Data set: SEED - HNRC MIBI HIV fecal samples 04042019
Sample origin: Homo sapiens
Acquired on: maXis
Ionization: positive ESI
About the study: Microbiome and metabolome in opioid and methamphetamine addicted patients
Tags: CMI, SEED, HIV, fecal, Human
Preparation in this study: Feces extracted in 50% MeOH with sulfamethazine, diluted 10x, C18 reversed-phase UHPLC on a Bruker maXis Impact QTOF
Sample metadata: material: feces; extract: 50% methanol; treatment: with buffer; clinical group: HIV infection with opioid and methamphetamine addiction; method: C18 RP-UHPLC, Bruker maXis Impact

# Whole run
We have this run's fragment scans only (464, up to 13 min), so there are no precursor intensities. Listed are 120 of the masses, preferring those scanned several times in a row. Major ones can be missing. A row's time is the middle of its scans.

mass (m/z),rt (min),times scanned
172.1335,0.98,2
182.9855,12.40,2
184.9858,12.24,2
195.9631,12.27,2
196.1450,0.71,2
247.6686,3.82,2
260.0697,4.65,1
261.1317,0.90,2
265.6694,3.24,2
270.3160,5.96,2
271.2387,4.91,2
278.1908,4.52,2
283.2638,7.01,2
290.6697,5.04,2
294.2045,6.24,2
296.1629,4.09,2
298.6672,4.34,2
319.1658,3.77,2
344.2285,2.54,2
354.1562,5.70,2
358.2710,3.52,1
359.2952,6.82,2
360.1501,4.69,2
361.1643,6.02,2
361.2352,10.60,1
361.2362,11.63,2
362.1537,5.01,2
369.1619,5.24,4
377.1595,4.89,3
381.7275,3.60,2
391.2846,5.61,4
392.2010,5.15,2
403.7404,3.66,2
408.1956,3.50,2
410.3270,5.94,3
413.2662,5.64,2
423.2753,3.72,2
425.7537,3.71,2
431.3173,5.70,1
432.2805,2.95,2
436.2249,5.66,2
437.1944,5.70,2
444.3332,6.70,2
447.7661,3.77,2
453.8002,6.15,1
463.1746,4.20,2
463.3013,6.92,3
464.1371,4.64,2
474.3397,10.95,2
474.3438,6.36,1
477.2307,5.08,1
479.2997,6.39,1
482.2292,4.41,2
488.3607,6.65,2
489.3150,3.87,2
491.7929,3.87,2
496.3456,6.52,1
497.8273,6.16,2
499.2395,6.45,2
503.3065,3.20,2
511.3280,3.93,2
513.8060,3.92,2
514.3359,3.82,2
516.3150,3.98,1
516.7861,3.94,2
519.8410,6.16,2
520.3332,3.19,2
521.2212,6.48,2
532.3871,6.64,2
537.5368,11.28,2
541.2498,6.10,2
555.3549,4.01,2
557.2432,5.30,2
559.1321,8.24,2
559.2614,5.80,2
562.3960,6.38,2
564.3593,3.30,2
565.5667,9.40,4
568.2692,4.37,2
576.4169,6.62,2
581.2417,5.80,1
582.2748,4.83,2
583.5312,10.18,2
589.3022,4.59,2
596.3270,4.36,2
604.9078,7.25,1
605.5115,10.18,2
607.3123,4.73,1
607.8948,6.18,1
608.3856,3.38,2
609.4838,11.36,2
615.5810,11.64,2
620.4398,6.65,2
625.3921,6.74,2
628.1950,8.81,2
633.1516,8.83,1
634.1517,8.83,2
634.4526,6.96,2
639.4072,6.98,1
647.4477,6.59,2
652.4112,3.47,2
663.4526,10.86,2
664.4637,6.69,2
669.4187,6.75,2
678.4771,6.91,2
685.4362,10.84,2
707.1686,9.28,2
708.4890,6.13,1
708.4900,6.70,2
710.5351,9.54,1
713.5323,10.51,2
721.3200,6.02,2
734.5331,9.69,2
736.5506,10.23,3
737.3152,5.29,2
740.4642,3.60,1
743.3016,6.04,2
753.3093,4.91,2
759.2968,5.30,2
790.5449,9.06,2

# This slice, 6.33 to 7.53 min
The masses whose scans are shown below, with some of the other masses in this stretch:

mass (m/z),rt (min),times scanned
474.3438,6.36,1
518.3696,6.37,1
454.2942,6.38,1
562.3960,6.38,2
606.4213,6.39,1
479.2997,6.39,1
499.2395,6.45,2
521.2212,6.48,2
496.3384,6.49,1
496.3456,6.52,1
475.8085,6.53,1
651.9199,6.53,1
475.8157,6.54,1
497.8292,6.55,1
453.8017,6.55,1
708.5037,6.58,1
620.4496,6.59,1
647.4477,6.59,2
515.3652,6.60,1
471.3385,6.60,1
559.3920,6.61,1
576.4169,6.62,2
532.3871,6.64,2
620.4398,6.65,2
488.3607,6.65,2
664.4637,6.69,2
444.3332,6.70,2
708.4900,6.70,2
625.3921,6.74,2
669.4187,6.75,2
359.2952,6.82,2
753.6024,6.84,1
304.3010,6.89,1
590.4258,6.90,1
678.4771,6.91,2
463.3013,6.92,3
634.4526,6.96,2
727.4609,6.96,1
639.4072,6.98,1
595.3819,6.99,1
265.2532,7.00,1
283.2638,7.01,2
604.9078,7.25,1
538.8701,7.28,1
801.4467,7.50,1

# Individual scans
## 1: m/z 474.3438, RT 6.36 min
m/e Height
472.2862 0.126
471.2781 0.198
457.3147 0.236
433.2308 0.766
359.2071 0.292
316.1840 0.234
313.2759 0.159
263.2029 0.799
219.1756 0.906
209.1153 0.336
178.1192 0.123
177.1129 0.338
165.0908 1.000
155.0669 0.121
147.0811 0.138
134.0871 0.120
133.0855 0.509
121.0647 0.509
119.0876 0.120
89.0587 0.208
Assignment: C25H48NO7+; most likely C25H44O7 as [M+NH4]+. No structure assigned.
Annotated peaks:
- 121.0647 = C8H9O+
- 147.0811 = C10H11O+
- 165.0908 = C10H13O2+
- 219.1756 = C15H23O+
- 313.2759 = C22H35N+•
- 359.2071 = C18H31O7+
- 457.3147 = C25H45O7+ (loss of NH3)

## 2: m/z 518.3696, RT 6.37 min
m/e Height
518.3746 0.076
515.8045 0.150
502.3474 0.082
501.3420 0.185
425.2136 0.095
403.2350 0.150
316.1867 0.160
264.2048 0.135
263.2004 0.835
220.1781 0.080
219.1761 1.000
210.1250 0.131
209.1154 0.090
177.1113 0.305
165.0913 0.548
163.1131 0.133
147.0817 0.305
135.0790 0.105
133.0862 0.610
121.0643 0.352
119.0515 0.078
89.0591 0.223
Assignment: Best ion formula, uncertain: C27H52NO8+. This scan alone may not settle the call.
Annotated peaks:
- 121.0643 = C8H9O+
- 165.0913 = C10H13O2+
- 210.1250 = C12H18O3+•
- 263.2004 = C17H27O2+
- 501.3420 = C27H49O8+ (loss of NH3)
- 518.3746 = precursor

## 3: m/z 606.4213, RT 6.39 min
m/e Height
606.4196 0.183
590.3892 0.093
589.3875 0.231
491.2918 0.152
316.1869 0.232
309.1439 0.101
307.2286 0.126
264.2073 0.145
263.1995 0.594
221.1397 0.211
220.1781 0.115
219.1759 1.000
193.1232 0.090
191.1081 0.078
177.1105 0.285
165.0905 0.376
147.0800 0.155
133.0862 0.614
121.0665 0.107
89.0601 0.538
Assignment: The ion is C31H60NO10+. This scan alone may not settle the call.

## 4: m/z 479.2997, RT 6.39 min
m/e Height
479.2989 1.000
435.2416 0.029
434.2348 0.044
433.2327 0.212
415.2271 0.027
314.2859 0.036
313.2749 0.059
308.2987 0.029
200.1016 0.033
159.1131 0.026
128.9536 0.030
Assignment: Elutes with scan 1, and the two masses fit one molecule, C25H44O7, as [M+NH4]+ there and [M+Na]+ here. So this ion is probably C25H44NaO7+.

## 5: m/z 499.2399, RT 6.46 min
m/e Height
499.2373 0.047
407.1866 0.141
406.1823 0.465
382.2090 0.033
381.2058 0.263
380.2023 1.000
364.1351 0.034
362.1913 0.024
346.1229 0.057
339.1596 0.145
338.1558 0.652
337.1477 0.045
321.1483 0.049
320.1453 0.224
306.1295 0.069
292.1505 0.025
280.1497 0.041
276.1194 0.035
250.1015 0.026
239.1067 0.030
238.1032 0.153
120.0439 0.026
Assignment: [M+H]+ of C31H31FN2O3, probably CC(C)c1c(C(=O)Nc2ccccc2)c(-c2ccccc2)c(-c2ccc(F)cc2)n1CCCCC(=O)O. Likely class: Pyrroles.
Annotated peaks:
- 238.1032 = C16H13FN+
- 280.1497 = C19H19FN+
- 306.1295 = C20H17FNO+
- 320.1453 = C21H19FNO+
- 346.1229 = C22H17FNO2+
- 499.2373 = precursor
Possible structures for C31H31FN2O3 [M+H]+ (probability):
- CC(C)c1c(C(=O)Nc2ccccc2)c(-c2ccccc2)c(-c2ccc(F)cc2)n1CCCCC(=O)O (74%)
- not listed (26%)

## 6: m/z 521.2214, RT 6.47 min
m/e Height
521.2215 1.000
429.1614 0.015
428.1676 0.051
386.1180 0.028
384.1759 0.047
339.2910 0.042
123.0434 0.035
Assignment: Comes out with scan 5, and the two masses fit one molecule, C31H31FN2O3, as [M+H]+ there and [M+Na]+ here. Tentatively CC(C)c1c(C(=O)Nc2ccccc2)c(-c2ccccc2)c(-c2ccc(F)cc2)n1CCCCC(=O)O (C31H31FN2O3, [M+Na]+). Another ion of the same compound would help confirm this.
Annotated peaks:
- 123.0434 = C7H7O2+
- 428.1676 = C27H23FNO3+ (loss of C4H8NNa)
- 521.2215 = precursor

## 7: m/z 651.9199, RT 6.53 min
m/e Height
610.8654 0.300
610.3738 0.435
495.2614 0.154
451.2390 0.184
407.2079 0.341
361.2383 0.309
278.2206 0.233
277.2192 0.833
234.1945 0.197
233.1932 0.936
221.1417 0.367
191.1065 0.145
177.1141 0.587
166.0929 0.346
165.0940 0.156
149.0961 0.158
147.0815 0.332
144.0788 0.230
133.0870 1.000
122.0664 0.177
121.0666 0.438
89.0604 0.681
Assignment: Fragments with one fitting formula: 149.0961 C10H13O+, 89.0604 C4H9O2+. Often a marker: 89.0604 (polyethylene glycol unit); isomers are possible. No formula scored well. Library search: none.

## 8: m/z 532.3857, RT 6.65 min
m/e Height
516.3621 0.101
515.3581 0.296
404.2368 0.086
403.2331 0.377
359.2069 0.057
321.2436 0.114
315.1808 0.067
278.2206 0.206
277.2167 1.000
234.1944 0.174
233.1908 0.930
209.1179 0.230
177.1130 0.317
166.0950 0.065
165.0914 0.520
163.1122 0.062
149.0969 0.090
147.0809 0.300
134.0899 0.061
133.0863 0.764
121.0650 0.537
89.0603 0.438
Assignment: [M+NH4]+ of C28H50O8, probably CC(C)(C)CC(C)(C)c1ccc(OCCOCCOCCOCCOCCOCCOCCO)cc1.
Annotated peaks:
- 121.0650 = C8H9O+
- 147.0809 = C10H11O+
- 149.0969 = C10H13O+
- 163.1122 = C11H15O+
- 165.0914 = C10H13O2+
- 209.1179 = C12H17O3+
- 233.1908 = C16H25O+ (piece *CCOc1ccc(C(C)(C)CC(C)(C)C)cc1)
- 277.2167 = C18H29O2+ (piece *CCOCCOc1ccc(C(C)(C)CC(C)(C)C)cc1)
- 315.1808 = C16H27O6+
- 359.2069 = C18H31O7+
- 403.2331 = C20H35O8+ (piece *c1ccc(OCCOCCOCCOCCOCCOCCOCCO)cc1)
- 515.3581 = C28H51O8+ (loss of NH3)
Possible structures for C28H50O8 [M+NH4]+ (probability):
- CC(C)(C)CC(C)(C)c1ccc(OCCOCCOCCOCCOCCOCCOCCO)cc1 (76%)
- not listed (24%)

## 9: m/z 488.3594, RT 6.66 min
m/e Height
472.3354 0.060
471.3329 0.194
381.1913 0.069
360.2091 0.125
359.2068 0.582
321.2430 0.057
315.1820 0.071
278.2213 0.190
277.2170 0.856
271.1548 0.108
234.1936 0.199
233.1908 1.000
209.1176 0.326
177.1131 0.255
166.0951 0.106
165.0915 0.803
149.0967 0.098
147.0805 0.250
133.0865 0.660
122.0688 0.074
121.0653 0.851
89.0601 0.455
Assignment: Tentatively CC(C)(C)CC(C)(C)c1ccc(OCCOCCOCCOCCOCCOCCO)cc1 (C26H46O7, [M+NH4]+).
Annotated peaks:
- 121.0653 = C8H9O+
- 147.0805 = C10H11O+
- 149.0967 = C10H13O+
- 165.0915 = C10H13O2+
- 209.1176 = C12H17O3+
- 233.1908 = C16H25O+
- 271.1548 = C14H23O5+
- 359.2068 = C18H31O7+
- 471.3329 = C26H47O7+ (loss of NH3)
Possible structures for C26H46O7 [M+NH4]+ (probability):
- CC(C)(C)CC(C)(C)c1ccc(OCCOCCOCCOCCOCCOCCO)cc1 (51%)
- not listed (49%)

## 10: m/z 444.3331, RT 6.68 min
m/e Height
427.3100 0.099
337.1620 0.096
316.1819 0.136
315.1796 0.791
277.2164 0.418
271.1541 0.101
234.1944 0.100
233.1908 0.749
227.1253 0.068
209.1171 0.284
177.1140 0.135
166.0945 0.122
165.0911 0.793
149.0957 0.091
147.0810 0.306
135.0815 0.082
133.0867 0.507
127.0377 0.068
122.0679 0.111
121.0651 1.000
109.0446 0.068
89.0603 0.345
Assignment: Tentatively CC(C)(C)CC(C)(C)c1ccc(OCCOCCOCCOCCOCCO)cc1 (C24H42O6, [M+NH4]+).
Annotated peaks:
- 121.0651 = C8H9O+
- 135.0815 = C9H11O+
- 147.0810 = C10H11O+
- 149.0957 = C10H13O+
- 165.0911 = C10H13O2+
- 209.1171 = C12H17O3+
- 233.1908 = C16H25O+
- 271.1541 = C14H23O5+
- 315.1796 = C16H27O6+
Possible structures for C24H42O6 [M+NH4]+ (probability):
- CC(C)(C)CC(C)(C)c1ccc(OCCOCCOCCOCCOCCO)cc1 (68%)
- CCCCCC(C)(C)c1ccc(OCCOCCOCCOCCOCCO)cc1 (4%)
- not listed (28%)

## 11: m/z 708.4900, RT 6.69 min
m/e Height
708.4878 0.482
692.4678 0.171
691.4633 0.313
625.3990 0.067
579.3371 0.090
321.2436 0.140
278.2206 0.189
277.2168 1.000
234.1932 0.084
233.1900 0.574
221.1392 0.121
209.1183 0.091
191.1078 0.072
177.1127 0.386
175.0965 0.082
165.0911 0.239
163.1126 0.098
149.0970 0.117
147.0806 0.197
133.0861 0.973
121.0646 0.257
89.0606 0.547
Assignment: Tentatively Octoxynol-11, CC(C)(C)CC(C)(C)c1ccc(OCCOCCOCCOCCOCCOCCOCCOCCOCCOCCOCCO)cc1 or a related isomer (C36H66O12, [M+NH4]+).
Annotated peaks:
- 89.0606 = C4H9O2+
- 121.0646 = C8H9O+
- 133.0861 = C6H13O3+
- 147.0806 = C10H11O+
- 149.0970 = C10H13O+
- 163.1126 = C11H15O+
- 165.0911 = C10H13O2+
- 175.0965 = C8H15O4+
- 177.1127 = C8H17O4+
- 191.1078 = C12H15O2+
- 209.1183 = C12H17O3+
- 221.1392 = C10H21O5+
- 233.1900 = C16H25O+
- 277.2168 = C18H29O2+
- 321.2436 = C20H33O3+
- 579.3371 = C28H51O12+
- 691.4633 = C36H67O12+ (loss of NH3)
- 708.4878 = precursor
Possible structures for C36H66O12 [M+NH4]+ (probability):
- Octoxynol-11, CC(C)(C)CC(C)(C)c1ccc(OCCOCCOCCOCCOCCOCCOCCOCCOCCOCCOCCO)cc1 (38%)
- CCCCCCCCc1ccc(OCCOCCOCCOCCOCCOCCOCCOCCOCCOCCOCCO)cc1 (11%)
- not listed (51%)

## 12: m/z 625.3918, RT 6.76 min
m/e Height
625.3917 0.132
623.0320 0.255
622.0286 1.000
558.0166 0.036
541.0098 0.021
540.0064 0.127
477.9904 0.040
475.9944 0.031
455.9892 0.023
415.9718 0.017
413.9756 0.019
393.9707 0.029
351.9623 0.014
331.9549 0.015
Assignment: The ion is C32H58NaO10+. Another ion of the same compound would help confirm this. Much of the strong signal is not assigned to this ion.

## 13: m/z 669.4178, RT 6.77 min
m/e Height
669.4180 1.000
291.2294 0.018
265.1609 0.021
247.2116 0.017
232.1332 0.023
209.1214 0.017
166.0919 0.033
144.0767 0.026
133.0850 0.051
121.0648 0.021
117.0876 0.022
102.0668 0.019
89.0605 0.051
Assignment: Best ion formula, uncertain: C34H62NaO11+. Another ion of the same compound would help confirm this.

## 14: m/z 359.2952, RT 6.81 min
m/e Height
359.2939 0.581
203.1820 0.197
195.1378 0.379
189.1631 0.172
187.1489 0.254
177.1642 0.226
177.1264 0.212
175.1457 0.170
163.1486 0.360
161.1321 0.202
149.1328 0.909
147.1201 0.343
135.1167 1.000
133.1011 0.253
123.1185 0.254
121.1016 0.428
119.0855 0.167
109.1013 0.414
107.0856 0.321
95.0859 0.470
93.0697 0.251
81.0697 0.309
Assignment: Tentatively Lithocholic acid, CC(CCC(=O)O)C1CCC2C3CCC4CC(O)CCC4(C)C3CCC12C (C24H40O3, [M+H-H2O]+). Likely class: Steroids and steroid derivatives.
Annotated peaks:
- 81.0697 = C6H9+
- 93.0697 = C7H9+
- 95.0859 = C7H11+
- 107.0856 = C8H11+
- 109.1013 = C8H13+
- 119.0855 = C9H11+
- 121.1016 = C9H13+
- 133.1011 = C10H13+
- 135.1167 = C10H15+
- 149.1328 = C11H17+
- 161.1321 = C12H17+
- 163.1486 = C12H19+
- 177.1642 = C13H21+
- 187.1489 = C14H19+
- 189.1631 = C14H21+
- 195.1378 = C12H19O2+
- 359.2939 = precursor
Possible structures for C24H40O3 [M+H-H2O]+ (probability):
- Lithocholic acid, CC(CCC(=O)O)C1CCC2C3CCC4CC(O)CCC4(C)C3CCC12C (59%)
- CC(CCC(=O)O)C1CCC2C3CCC4CCCC(O)C4(C)C3CCC12C (4%)
- 7alpha-Hydroxy-5beta-cholan-24-oic Acid, CC(CCC(=O)O)C1CCC2C3C(O)CC4CCCCC4(C)C3CCC12C (3%)
- not listed (34%)

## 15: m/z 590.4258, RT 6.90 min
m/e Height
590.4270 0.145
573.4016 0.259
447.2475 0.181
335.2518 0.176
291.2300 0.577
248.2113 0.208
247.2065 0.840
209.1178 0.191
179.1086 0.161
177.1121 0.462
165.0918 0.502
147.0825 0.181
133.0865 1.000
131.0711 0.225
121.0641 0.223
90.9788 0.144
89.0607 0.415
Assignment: Tentatively CCCCCCCCCc1ccc(OCCOCCOCCOCCOCCOCCOCCOCCO)cc1 or a related isomer (C31H56O9, [M+NH4]+). Likely class: Benzene and substituted derivatives.
Annotated peaks:
- 121.0641 = C8H9O+
- 131.0711 = C6H11O3+
- 165.0918 = C10H13O2+
- 209.1178 = C12H17O3+
- 247.2065 = C17H27O+
- 573.4016 = C31H57O9+ (loss of NH3)
- 590.4270 = precursor
Possible structures for C31H56O9 [M+NH4]+ (probability):
- CCCCCCC(C)(C)c1ccc(OCCOCCOCCOCCOCCOCCOCCOCCO)cc1 (19%)
- CCCCCCCCCc1ccc(OCCOCCOCCOCCOCCOCCOCCOCCO)cc1 (19%)
- not listed (62%)

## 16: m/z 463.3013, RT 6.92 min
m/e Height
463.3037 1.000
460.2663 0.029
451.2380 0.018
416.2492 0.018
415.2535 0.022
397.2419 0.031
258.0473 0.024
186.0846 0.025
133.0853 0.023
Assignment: Best ion formula, uncertain: C25H44NaO6+. This scan alone may not settle the call.

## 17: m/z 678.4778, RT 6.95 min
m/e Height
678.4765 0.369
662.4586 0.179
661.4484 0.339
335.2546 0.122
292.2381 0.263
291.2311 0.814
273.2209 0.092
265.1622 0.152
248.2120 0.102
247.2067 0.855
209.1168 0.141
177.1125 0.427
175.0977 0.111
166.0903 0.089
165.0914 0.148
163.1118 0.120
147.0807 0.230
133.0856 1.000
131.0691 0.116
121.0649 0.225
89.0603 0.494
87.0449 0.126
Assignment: Tentatively CCCCCCCCCc1ccc(OCCOCCOCCOCCOCCOCCOCCOCCOCCOCCO)cc1 or a related isomer (C35H64O11, [M+NH4]+).
Annotated peaks:
- 87.0449 = C4H7O2+
- 89.0603 = C4H9O2+
- 121.0649 = C8H9O+
- 133.0856 = C6H13O3+
- 147.0807 = C10H11O+
- 163.1118 = C11H15O+
- 165.0914 = C10H13O2+
- 175.0977 = C8H15O4+
- 177.1125 = C8H17O4+
- 209.1168 = C12H17O3+
- 247.2067 = C17H27O+
- 273.2209 = C19H29O+
- 291.2311 = C19H31O2+
- 678.4765 = precursor
Possible structures for C35H64O11 [M+NH4]+ (probability):
- CCCCCCCCCc1ccc(OCCOCCOCCOCCOCCOCCOCCOCCOCCOCCO)cc1 (27%)
- CCCCCCC(C)(C)c1ccc(OCCOCCOCCOCCOCCOCCOCCOCCOCCOCCO)cc1 (16%)
- CC(C)CC(C)CC(C)c1ccc(OCCOCCOCCOCCOCCOCCOCCOCCOCCOCCO)cc1 (4%)
- not listed (53%)

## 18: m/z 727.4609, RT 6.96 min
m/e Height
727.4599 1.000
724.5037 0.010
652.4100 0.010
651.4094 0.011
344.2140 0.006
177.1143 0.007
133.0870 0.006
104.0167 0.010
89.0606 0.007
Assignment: Best ion formula, uncertain: C37H68NaO12+. Another ion of the same compound would help confirm this.

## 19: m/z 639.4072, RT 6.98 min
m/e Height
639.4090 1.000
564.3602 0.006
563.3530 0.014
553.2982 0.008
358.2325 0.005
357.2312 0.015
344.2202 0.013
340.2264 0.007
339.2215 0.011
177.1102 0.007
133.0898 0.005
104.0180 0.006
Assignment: Best ion formula, uncertain: C33H60NaO10+. Another ion of the same compound would help confirm this.

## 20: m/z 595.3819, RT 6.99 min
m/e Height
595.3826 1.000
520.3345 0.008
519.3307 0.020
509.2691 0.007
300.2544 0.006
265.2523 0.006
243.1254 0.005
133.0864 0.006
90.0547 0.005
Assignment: The ion is C31H56NaO9+. Another ion of the same compound would help confirm this.

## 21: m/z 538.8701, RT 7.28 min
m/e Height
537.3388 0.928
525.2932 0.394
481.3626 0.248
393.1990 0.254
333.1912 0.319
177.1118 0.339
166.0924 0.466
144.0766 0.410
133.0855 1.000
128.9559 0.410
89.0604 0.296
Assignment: Fragments with one fitting formula: 144.0766 C5H10N3O2+, 89.0604 C4H9O2+. Often a marker: 89.0604 (polyethylene glycol unit); isomers are possible. No formula scored well. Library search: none.

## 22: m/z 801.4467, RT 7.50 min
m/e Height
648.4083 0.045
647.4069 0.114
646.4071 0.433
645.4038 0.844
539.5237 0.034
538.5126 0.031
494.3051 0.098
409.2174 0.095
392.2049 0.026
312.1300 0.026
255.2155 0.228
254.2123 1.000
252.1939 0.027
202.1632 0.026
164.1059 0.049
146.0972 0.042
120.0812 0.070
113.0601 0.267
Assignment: Fragments with one fitting formula: 120.0812 C8H10N+, 113.0601 C6H9O2+. No formula scored well. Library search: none.

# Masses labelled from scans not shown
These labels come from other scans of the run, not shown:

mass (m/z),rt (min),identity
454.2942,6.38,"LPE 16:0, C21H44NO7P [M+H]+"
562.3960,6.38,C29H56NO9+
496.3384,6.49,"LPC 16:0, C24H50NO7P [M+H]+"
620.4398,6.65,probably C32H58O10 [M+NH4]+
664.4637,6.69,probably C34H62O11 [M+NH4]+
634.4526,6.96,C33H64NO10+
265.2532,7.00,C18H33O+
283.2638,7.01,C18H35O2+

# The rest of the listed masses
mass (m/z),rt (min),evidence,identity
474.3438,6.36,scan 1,probably C25H44O7 [M+NH4]+
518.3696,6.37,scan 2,tentatively C27H52NO8+
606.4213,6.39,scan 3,probably C31H60NO10+
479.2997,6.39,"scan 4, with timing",probably [M+Na]+ of the molecule that gives 474.3438 (C25H44O7)
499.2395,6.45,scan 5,"likely CC(C)c1c(C(=O)Nc2ccccc2)c(-c2ccccc2)c(-c2ccc(F)cc2)n1CCCCC(=O)O, C31H31FN2O3 [M+H]+"
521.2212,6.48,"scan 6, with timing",probably [M+Na]+ of the molecule that gives 499.2395 (C31H31FN2O3)
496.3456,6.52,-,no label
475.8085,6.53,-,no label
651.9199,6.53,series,"likely an ethoxylated polymer, one of a series 44.026 Da apart in neutral mass"
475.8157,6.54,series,"likely an ethoxylated polymer, one of a series 44.026 Da apart in neutral mass"
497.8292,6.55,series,"likely an ethoxylated polymer, one of a series 44.026 Da apart in neutral mass"
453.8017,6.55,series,"likely an ethoxylated polymer, one of a series 44.026 Da apart in neutral mass"
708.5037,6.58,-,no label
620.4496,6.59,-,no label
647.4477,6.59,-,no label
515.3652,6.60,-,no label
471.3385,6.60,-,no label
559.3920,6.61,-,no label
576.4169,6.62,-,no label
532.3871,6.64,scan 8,"likely CC(C)(C)CC(C)(C)c1ccc(OCCOCCOCCOCCOCCOCCOCCO)cc1, C28H50O8 [M+NH4]+, usually a lab contaminant"
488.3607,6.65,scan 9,"tentatively CC(C)(C)CC(C)(C)c1ccc(OCCOCCOCCOCCOCCOCCO)cc1, C26H46O7 [M+NH4]+, usually a lab contaminant"
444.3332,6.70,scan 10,"tentatively CC(C)(C)CC(C)(C)c1ccc(OCCOCCOCCOCCOCCO)cc1, C24H42O6 [M+NH4]+, usually a lab contaminant"
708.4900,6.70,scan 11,"tentatively Octoxynol-11 or an isomer, C36H66O12 [M+NH4]+, usually a lab contaminant"
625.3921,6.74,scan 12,probably C32H58NaO10+ (the spectrum may be mixed)
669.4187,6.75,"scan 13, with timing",probably [M+Na]+ of the molecule that gives 664.4637 (C34H62O11)
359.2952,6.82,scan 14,"tentatively Lithocholic acid, C24H40O3 [M+H-H2O]+"
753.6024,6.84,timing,probably [2M+H]+ of the molecule that gives 359.2952 (tentatively Lithocholic acid)
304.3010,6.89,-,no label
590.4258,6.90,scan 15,"tentatively CCCCCCCCCc1ccc(OCCOCCOCCOCCOCCOCCOCCOCCO)cc1 or an isomer, C31H56O9 [M+NH4]+, usually a lab contaminant"
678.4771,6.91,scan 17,"tentatively CCCCCCCCCc1ccc(OCCOCCOCCOCCOCCOCCOCCOCCOCCOCCO)cc1 or an isomer, C35H64O11 [M+NH4]+, usually a lab contaminant"
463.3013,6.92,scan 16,tentatively C25H44NaO6+
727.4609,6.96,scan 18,tentatively C37H68NaO12+
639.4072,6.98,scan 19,tentatively C33H60NaO10+
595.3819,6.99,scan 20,probably C31H56NaO9+
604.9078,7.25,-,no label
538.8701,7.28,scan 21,no label
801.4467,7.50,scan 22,no label

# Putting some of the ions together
- At 6.36 min, 2 masses probably come from one molecule, C25H44O7: 474.3438 [M+NH4]+ and 479.2997 [M+Na]+.
- At 6.45 min, 2 masses probably come from one molecule, likely CC(C)c1c(C(=O)Nc2ccccc2)c(-c2ccccc2)c(-c2ccc(F)cc2)n1CCCCC(=O)O (C31H31FN2O3): 499.2395 [M+H]+ and 521.2212 [M+Na]+.
- At 6.69 min, 2 masses probably come from one molecule, C34H62O11: 664.4637 [M+NH4]+ and 669.4187 [M+Na]+.
- At 6.82 min, 2 masses probably come from one molecule, tentatively Lithocholic acid (C24H40O3): 359.2952 [M+H-H2O]+ and 753.6024 [2M+H]+.